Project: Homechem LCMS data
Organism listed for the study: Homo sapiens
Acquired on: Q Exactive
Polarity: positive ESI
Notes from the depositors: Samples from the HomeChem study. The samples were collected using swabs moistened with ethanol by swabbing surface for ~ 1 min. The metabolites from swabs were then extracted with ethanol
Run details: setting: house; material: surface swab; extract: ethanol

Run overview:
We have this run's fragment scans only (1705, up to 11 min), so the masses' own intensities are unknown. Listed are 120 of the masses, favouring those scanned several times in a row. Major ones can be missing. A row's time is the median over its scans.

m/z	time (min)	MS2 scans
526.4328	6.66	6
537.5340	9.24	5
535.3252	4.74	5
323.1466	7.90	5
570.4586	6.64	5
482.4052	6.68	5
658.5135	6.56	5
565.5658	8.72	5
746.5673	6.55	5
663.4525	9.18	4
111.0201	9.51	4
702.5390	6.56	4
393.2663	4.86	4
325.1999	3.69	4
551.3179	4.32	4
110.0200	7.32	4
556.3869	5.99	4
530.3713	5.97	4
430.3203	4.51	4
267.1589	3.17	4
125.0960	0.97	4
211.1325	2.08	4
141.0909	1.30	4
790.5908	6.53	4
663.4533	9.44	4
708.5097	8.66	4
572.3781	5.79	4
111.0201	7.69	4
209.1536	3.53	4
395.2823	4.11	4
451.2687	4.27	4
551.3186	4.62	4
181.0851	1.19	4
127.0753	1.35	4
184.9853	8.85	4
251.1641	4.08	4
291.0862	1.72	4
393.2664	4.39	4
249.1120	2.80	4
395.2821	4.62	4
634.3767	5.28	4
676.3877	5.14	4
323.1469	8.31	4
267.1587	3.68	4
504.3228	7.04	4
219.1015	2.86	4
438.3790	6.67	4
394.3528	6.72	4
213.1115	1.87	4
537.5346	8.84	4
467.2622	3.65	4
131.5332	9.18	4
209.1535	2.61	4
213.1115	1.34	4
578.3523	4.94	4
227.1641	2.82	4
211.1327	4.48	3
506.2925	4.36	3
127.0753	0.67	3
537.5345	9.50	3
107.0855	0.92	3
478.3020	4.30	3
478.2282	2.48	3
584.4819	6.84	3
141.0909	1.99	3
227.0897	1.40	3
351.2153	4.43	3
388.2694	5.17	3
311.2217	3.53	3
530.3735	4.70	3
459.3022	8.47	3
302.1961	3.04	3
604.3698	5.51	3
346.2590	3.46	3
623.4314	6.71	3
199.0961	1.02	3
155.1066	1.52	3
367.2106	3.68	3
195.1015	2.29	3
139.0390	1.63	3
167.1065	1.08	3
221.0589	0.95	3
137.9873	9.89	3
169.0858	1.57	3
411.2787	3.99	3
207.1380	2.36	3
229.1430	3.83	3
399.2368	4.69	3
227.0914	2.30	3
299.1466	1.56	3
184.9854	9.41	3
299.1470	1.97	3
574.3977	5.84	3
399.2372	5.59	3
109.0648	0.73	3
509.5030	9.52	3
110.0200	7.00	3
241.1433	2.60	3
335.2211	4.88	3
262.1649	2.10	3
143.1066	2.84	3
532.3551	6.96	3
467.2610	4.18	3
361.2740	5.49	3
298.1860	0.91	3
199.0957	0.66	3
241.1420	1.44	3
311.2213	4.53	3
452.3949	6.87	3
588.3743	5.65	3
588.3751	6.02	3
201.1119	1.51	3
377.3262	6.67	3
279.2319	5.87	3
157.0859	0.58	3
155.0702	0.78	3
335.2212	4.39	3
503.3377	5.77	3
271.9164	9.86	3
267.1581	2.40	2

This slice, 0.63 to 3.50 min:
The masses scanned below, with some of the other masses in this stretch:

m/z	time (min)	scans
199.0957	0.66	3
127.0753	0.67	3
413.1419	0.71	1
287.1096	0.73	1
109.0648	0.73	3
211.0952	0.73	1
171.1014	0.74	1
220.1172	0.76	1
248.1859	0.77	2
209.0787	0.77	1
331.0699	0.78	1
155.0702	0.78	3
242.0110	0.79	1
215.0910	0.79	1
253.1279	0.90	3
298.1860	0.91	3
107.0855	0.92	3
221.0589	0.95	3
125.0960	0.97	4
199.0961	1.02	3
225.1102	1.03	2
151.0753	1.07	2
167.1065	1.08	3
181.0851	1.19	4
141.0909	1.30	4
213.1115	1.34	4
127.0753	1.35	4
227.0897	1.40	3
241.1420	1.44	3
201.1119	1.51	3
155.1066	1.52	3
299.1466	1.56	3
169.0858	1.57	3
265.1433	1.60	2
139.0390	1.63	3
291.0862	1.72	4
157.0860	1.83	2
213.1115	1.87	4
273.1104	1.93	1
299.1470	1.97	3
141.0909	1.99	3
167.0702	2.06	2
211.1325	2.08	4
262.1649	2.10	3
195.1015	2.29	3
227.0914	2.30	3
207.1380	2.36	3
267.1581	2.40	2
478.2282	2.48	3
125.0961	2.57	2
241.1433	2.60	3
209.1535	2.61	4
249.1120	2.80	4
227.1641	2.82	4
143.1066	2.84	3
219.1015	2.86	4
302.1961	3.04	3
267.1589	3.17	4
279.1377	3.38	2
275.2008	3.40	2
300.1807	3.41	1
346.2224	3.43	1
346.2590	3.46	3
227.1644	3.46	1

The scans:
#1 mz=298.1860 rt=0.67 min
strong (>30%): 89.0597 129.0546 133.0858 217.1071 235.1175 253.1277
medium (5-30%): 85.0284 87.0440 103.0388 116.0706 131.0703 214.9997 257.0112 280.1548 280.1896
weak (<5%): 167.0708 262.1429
Ion formula probably C12H28NO7+. Confidence 0.58.
Peak assignments:
253.1277 = C10H21O7+ (loss of C2H7N)
235.1175 = C10H19O6+
217.1071 = C10H17O5+
167.0708 = C9H11O3+
131.0703 = C6H11O3+
129.0546 = C6H9O3+
116.0706 = C5H10NO2+
103.0388 = C4H7O3+
89.0597 = C4H9O2+
87.0440 = C4H7O2+
85.0284 = C4H5O2+

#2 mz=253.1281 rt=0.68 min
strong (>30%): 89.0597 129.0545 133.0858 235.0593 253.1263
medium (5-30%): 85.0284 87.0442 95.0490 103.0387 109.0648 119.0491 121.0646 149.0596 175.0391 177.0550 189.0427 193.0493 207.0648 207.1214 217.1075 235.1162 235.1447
Ion formula C10H21O7+; adduct and structure open. Confidence 0.97.
Peak assignments:
253.1263 = C10H21O7+ precursor
217.1075 = C10H17O5+ (loss of 2 H2O)
149.0596 = C9H9O2+
129.0545 = C6H9O3+
121.0646 = C8H9O+
119.0491 = C8H7O+
109.0648 = C7H9O+
103.0387 = C4H7O3+
95.0490 = C6H7O+
89.0597 = C4H9O2+
87.0442 = C4H7O2+
85.0284 = C4H5O2+

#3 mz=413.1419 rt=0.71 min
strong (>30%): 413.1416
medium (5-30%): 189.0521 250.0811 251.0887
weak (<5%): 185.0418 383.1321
Tentatively COc1cc(CC(O)CO)cc(OC)c1OC1OC(CO)C(O)C(O)C1O or a related isomer (C17H26O10, [M+Na]+). Confidence 0.63.
Peak assignments:
413.1416 = C17H26NaO10+ precursor
383.1321 = C16H24NaO9+ (loss of CH2O)
251.0887 = C11H16NaO5+
250.0811 = C11H15NaO5+•
189.0521 = C9H10NaO3+
185.0418 = C6H10NaO5+

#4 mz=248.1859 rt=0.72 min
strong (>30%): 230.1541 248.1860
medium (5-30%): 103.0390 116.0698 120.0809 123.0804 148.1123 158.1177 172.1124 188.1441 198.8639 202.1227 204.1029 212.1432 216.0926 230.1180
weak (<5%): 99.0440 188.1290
Ion formula probably C12H26NO4+. A better scan would help confirm this.

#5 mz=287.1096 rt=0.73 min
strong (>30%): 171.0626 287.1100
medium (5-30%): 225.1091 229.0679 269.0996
Ion C11H20NaO7+, likely [M+Na]+ of C11H20O7; structure open. Confidence 0.97.
Peak assignments:
287.1100 = C11H20NaO7+ precursor
269.0996 = C11H18NaO6+ (loss of H2O)
229.0679 = C8H14NaO6+ (loss of C3H6O)
225.1091 = C10H18NaO4+ (loss of CH2O3)
171.0626 = C6H12NaO4+

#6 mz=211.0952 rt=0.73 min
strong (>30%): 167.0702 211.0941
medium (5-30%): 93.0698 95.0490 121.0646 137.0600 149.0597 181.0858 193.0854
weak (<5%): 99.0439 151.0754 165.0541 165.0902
Ion formula probably C9H16NaO4+. This spectrum alone may not be enough to confirm it.

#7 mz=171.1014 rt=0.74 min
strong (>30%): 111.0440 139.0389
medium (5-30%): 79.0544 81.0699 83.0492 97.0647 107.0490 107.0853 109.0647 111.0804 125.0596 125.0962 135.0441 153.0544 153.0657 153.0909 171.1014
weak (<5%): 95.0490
Ion C9H15O3+, likely [M+H]+ of C9H14O3; structure open. Confidence 0.80.
Peak assignments:
171.1014 = C9H15O3+ precursor
153.0909 = C9H13O2+ (loss of H2O)
125.0596 = C7H9O2+ (loss of C2H6O)
111.0804 = C7H11O+ (loss of C2H4O2)
111.0440 = C6H7O2+ (loss of C3H8O)
109.0647 = C7H9O+ (loss of C2H6O2)
107.0853 = C8H11+ (loss of CH2O2 + H2O)
107.0490 = C7H7O+
97.0647 = C6H9O+ (loss of C3H6O2)
95.0490 = C6H7O+ (loss of C3H8O2)
83.0492 = C5H7O+ (loss of C4H8O2)
81.0699 = C6H9+ (loss of C3H6O3)
79.0544 = C6H7+ (loss of C3H8O3)

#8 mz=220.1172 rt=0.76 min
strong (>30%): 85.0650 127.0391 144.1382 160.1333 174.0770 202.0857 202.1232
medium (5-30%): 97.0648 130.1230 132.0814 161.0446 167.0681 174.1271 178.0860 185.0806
Ion formula probably C9H18NO5+. A better scan would help confirm this. Confidence 0.56.
Peak assignments:
185.0806 = C9H13O4+ (loss of H2O + NH3)
174.0770 = C7H12NO4+ (loss of C2H6O)
161.0446 = C6H9O5+ (loss of C3H9N)
130.1230 = C7H16NO+ (loss of C2H2O4)
127.0391 = C6H7O3+
97.0648 = C6H9O+
85.0650 = C5H9O+

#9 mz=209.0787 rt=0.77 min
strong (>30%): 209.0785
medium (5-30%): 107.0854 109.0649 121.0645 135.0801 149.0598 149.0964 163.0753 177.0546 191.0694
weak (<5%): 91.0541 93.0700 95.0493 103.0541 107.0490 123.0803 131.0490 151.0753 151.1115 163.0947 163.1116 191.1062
Ion C9H14NaO4+, likely [M+Na]+ of C9H14O4; structure open. This ion alone may not settle the call. Confidence 0.89.
Peak assignments:
209.0785 = C9H14NaO4+ precursor
151.0753 = C9H11O2+
149.0598 = C9H9O2+
131.0490 = C9H7O+
121.0645 = C8H9O+
109.0649 = C7H9O+
107.0854 = C8H11+
107.0490 = C7H7O+
103.0541 = C8H7+
95.0493 = C6H7O+
93.0700 = C7H9+
91.0541 = C7H7+

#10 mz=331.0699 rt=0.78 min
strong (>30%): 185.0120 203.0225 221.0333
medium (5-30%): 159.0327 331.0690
Formula candidates: C11H15N4O6S+, score 0.12. Precursor loses C6H10O4 to 185.0120.

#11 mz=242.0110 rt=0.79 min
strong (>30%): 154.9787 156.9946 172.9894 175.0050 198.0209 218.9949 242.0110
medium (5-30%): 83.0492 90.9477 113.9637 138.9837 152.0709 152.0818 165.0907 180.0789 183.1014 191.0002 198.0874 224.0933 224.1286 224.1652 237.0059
Probably not a sample metabolite as such: iron adduct ion, FeC8H12NO4+. Confidence 0.91.

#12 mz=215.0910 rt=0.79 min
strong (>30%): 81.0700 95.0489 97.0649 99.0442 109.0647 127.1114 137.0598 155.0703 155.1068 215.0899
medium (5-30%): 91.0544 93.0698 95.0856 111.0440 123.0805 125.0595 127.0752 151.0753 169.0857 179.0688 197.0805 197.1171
Ion C10H15O5+, likely [M+H]+ of C10H14O5; structure open. Confidence 0.82.
Peak assignments:
215.0899 = C10H15O5+ precursor
197.0805 = C10H13O4+ (loss of H2O)
169.0857 = C9H13O3+ (loss of CH2O2)
155.0703 = C8H11O3+ (loss of C2H4O2)
151.0753 = C9H11O2+ (loss of CH2O2 + H2O)
137.0598 = C8H9O2+ (loss of C2H6O3)
127.1114 = C8H15O+ (loss of C2O4)
127.0752 = C7H11O2+ (loss of C3H4O3)
125.0595 = C7H9O2+ (loss of C3H6O3)
111.0440 = C6H7O2+
109.0647 = C7H9O+
99.0442 = C5H7O2+
97.0649 = C6H9O+
95.0856 = C7H11+
95.0489 = C6H7O+
93.0698 = C7H9+
91.0544 = C7H7+
81.0700 = C6H9+

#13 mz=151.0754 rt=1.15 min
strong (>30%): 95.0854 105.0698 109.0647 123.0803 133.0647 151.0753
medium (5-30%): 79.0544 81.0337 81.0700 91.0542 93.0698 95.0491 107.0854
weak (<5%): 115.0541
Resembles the [M+H-H2O]+ spectrum of 3,4-dihydroxyphenylglycol (OCC(O)c1ccc(O)c(O)c1, m/z 153.0546); the precursor differs by +CH2 -O. 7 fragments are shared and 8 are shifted. That gives C9H11O2+. The link is tentative.
Peak assignments:
151.0753 = C9H11O2+ precursor
133.0647 = C9H9O+ (loss of H2O)
109.0647 = C7H9O+ (loss of C2H2O)
107.0854 = C8H11+ (loss of CO2)
105.0698 = C8H9+ (loss of CH2O2)
95.0854 = C7H11+ (loss of C2O2)
95.0491 = C6H7O+ (loss of C3H4O)
93.0698 = C7H9+ (loss of C2H2O2)
91.0542 = C7H7+ (loss of C2H4O2)
81.0700 = C6H9+ (loss of C3H2O2)
79.0544 = C6H7+ (loss of C3H4O2)

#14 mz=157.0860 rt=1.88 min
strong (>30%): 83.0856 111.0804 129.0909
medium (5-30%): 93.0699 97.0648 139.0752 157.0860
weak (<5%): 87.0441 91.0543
Ion formula C8H13O3+; adduct and structure open. Confidence 1.00.
Peak assignments:
157.0860 = C8H13O3+ precursor
139.0752 = C8H11O2+ (loss of H2O)
129.0909 = C7H13O2+ (loss of CO)
111.0804 = C7H11O+ (loss of CH2O2)
97.0648 = C6H9O+ (loss of C2H4O2)
93.0699 = C7H9+ (loss of CH2O2 + H2O)
91.0543 = C7H7+
87.0441 = C4H7O2+ (loss of C4H6O)
83.0856 = C6H11+ (loss of C2H2O3)

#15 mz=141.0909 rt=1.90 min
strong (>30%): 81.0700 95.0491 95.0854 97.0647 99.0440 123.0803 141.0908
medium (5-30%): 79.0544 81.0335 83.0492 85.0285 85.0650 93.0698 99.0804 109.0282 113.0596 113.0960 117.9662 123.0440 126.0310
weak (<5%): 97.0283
Ion formula C8H13O2+; adduct and structure open. Confidence 1.00.
Peak assignments:
141.0908 = C8H13O2+ precursor
113.0960 = C7H13O+ (loss of CO)
113.0596 = C6H9O2+ (loss of C2H4)
99.0804 = C6H11O+ (loss of C2H2O)
99.0440 = C5H7O2+ (loss of C3H6)
97.0647 = C6H9O+ (loss of C2H4O)
97.0283 = C5H5O2+ (loss of C3H8)
95.0854 = C7H11+ (loss of CH2O2)
95.0491 = C6H7O+ (loss of C2H6O)
93.0698 = C7H9+ (loss of CH4O2)
85.0650 = C5H9O+ (loss of C3H4O)
85.0285 = C4H5O2+ (loss of C4H8)
83.0492 = C5H7O+ (loss of C3H6O)
81.0700 = C6H9+ (loss of C2H4O2)
81.0335 = C5H5O+ (loss of C3H8O)
79.0544 = C6H7+ (loss of C2H6O2)

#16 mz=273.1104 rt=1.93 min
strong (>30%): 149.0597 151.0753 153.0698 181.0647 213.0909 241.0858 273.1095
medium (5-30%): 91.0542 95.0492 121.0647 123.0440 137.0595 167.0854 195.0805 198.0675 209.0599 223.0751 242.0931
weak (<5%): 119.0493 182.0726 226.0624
Ion C16H17O4+, likely [M+H]+ of C16H16O4; structure open. Confidence 0.94. Class: Stilbenes.
Candidates for C16H16O4 [M+H]+, with the chance of each:
3,3'-dimethoxystilbene-4,4'-diol, COc1cc(C=Cc2ccc(O)c(OC)c2)ccc1O: 0.09
COc1ccc(C=Cc2ccc(OC)c(O)c2)cc1O: 0.07
other: 0.84
Peak assignments:
273.1095 = C16H17O4+ precursor
241.0858 = C15H13O3+ (loss of CH4O)
223.0751 = C15H11O2+
213.0909 = C14H13O2+ (loss of C2H4O2)
209.0599 = C14H9O2+
198.0675 = C13H10O2+•
195.0805 = C14H11O+ (loss of C2H6O3)
181.0647 = C13H9O+ (loss of C3H8O3)
167.0854 = C13H11+
153.0698 = C12H9+
151.0753 = C9H11O2+
149.0597 = C9H9O2+
137.0595 = C8H9O2+
123.0440 = C7H7O2+
121.0647 = C8H9O+
119.0493 = C8H7O+
95.0492 = C6H7O+
91.0542 = C7H7+

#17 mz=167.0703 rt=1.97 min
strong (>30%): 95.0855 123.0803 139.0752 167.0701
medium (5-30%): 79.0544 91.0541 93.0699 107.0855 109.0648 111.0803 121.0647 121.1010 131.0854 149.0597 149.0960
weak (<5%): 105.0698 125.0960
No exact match. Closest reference: Cantharidin, CC12C(=O)OC(=O)C1(C)C1CCC2O1 ([M+H]+ 197.0808), shifted by -30.0106 (-CH2O). 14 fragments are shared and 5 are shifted. So [M+H]+ of C9H10O3. The scaffold is a hypothesis.
Peak assignments:
167.0701 = C9H11O3+ precursor
149.0597 = C9H9O2+ (loss of H2O)
139.0752 = C8H11O2+ (loss of CO)
121.0647 = C8H9O+ (loss of CH2O2)
111.0803 = C7H11O+ (loss of C2O2)
109.0648 = C7H9O+ (loss of C2H2O2)
105.0698 = C8H9+ (loss of CH2O3)
95.0855 = C7H11+ (loss of C2O3)
93.0699 = C7H9+ (loss of C2H2O3)
91.0541 = C7H7+ (loss of C2H4O3)
79.0544 = C6H7+ (loss of C3H4O3)

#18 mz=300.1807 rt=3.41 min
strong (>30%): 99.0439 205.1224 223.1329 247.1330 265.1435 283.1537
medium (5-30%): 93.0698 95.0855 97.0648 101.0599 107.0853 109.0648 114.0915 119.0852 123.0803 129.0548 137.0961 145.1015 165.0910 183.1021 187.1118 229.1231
Ion formula C15H26NO5+; adduct and structure open. Confidence 1.00.
Peak assignments:
283.1537 = C15H23O5+ (loss of NH3)
265.1435 = C15H21O4+ (loss of H2O + NH3)
247.1330 = C15H19O3+ (loss of 2 H2O + NH3)
229.1231 = C15H17O2+
223.1329 = C13H19O3+ (loss of C2H7NO2)
205.1224 = C13H17O2+
187.1118 = C13H15O+
183.1021 = C10H15O3+
165.0910 = C10H13O2+
145.1015 = C11H13+
137.0961 = C9H13O+
129.0548 = C6H9O3+
119.0852 = C9H11+
109.0648 = C7H9O+
107.0853 = C8H11+
101.0599 = C5H9O2+
99.0439 = C5H7O2+
97.0648 = C6H9O+
95.0855 = C7H11+
93.0698 = C7H9+

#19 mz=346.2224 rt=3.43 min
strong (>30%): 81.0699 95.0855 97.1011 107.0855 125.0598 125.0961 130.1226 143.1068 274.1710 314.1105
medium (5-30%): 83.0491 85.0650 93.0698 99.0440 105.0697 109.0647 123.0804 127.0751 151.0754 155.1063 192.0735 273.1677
Ion formula C17H32NO6+; adduct and structure open. Confidence 0.93.
Peak assignments:
155.1063 = C9H15O2+
151.0754 = C9H11O2+
143.1068 = C8H15O2+
127.0751 = C7H11O2+
125.0598 = C7H9O2+
109.0647 = C7H9O+
107.0855 = C8H11+
105.0697 = C8H9+
99.0440 = C5H7O2+
97.1011 = C7H13+
95.0855 = C7H11+
93.0698 = C7H9+
85.0650 = C5H9O+
83.0491 = C5H7O+
81.0699 = C6H9+

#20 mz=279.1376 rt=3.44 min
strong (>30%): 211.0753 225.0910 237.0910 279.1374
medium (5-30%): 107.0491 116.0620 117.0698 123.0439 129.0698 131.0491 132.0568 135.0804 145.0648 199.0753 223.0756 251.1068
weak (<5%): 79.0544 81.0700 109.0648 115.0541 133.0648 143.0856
Ion formula C19H19O2+; adduct and structure open. Confidence 0.99.
Peak assignments:
279.1374 = C19H19O2+ precursor
251.1068 = C17H15O2+ (loss of C2H4)
237.0910 = C16H13O2+ (loss of C3H6)
225.0910 = C15H13O2+ (loss of C4H6)
223.0756 = C15H11O2+ (loss of C4H8)
211.0753 = C14H11O2+ (loss of C5H8)
199.0753 = C13H11O2+ (loss of C6H8)
145.0648 = C10H9O+
143.0856 = C11H11+
133.0648 = C9H9O+
132.0568 = C9H8O+•
131.0491 = C9H7O+
129.0698 = C10H9+
123.0439 = C7H7O2+
117.0698 = C9H9+
115.0541 = C9H7+
109.0648 = C7H9O+
107.0491 = C7H7O+
81.0700 = C6H9+
79.0544 = C6H7+

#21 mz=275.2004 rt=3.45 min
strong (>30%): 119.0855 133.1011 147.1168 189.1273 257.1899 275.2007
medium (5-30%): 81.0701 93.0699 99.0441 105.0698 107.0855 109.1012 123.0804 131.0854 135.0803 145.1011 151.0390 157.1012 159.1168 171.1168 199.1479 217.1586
Ion formula C18H27O2+; adduct and structure open. Confidence 1.00.
Peak assignments:
275.2007 = C18H27O2+ precursor
257.1899 = C18H25O+ (loss of H2O)
217.1586 = C15H21O+ (loss of C3H6O)
199.1479 = C15H19+ (loss of C3H8O2)
189.1273 = C13H17O+ (loss of C5H10O)
171.1168 = C13H15+
159.1168 = C12H15+
157.1012 = C12H13+
147.1168 = C11H15+
145.1011 = C11H13+
131.0854 = C10H11+
119.0855 = C9H11+
109.1012 = C8H13+
107.0855 = C8H11+
105.0698 = C8H9+
99.0441 = C5H7O2+
93.0699 = C7H9+
81.0701 = C6H9+

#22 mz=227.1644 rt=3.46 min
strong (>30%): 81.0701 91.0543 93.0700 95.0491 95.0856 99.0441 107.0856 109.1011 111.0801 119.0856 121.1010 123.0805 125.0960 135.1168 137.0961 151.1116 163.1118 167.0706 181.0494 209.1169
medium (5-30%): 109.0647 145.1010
Ion C13H23O3+, likely [M+H]+ of C13H22O3; structure open. Confidence 0.97.
Peak assignments:
163.1118 = C11H15O+
151.1116 = C10H15O+ (loss of C3H8O2)
145.1010 = C11H13+
137.0961 = C9H13O+ (loss of C4H10O2)
135.1168 = C10H15+ (loss of C3H8O3)
119.0856 = C9H11+
111.0801 = C7H11O+
109.1011 = C8H13+
109.0647 = C7H9O+
107.0856 = C8H11+
99.0441 = C5H7O2+
95.0856 = C7H11+
95.0491 = C6H7O+
93.0700 = C7H9+
91.0543 = C7H7+
81.0701 = C6H9+

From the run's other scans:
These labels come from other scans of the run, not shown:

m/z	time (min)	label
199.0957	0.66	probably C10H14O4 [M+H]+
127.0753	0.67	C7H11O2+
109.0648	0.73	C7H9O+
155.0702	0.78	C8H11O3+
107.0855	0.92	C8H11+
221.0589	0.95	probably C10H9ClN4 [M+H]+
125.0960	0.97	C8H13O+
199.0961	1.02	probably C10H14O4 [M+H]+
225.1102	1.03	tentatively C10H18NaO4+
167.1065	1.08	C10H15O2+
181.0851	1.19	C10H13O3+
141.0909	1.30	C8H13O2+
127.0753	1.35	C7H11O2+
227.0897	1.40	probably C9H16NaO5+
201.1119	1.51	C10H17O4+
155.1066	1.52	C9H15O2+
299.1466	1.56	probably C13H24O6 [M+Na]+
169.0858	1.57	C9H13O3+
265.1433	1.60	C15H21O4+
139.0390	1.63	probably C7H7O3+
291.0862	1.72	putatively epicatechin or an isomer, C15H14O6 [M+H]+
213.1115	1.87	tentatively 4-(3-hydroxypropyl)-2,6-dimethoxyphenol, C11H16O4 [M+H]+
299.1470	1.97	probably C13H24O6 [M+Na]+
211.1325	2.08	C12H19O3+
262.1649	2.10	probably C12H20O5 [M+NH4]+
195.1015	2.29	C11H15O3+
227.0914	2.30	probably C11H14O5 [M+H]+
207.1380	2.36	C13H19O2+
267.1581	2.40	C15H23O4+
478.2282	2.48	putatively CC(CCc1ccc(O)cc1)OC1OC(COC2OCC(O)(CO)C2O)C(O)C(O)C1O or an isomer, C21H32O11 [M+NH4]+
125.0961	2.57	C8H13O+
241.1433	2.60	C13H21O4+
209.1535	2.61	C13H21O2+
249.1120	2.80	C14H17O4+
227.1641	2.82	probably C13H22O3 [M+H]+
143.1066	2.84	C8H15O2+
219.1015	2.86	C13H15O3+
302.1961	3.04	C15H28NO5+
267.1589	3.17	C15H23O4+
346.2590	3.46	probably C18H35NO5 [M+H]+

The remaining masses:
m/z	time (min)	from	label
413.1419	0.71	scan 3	tentatively COc1cc(CC(O)CO)cc(OC)c1OC1OC(CO)C(O)C(O)C1O or an isomer, C17H26O10 [M+Na]+
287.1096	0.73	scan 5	probably C11H20O7 [M+Na]+
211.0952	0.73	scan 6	tentatively C9H16NaO4+
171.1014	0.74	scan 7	probably C9H14O3 [M+H]+
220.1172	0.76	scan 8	tentatively C9H18NO5+
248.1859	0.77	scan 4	tentatively C12H26NO4+
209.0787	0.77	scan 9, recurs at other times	probably C9H14O4 [M+Na]+ (perhaps background, or a peak's tail)
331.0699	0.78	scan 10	unknown
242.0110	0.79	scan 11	probably an iron adduct ion
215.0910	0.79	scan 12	probably C10H14O5 [M+H]+
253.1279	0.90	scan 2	C10H21O7+
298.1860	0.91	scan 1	tentatively C12H28NO7+
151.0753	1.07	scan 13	C9H11O2+
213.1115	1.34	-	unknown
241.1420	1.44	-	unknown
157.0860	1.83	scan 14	C8H13O3+
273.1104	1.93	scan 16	probably C16H16O4 [M+H]+
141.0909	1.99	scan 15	C8H13O2+
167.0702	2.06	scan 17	probably C9H10O3 [M+H]+
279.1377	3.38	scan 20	C19H19O2+
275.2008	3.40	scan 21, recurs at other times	C18H27O2+ (perhaps background, or a peak's tail)
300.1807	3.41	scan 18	C15H26NO5+
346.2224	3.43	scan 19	C17H32NO6+
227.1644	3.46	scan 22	probably C13H22O3 [M+H]+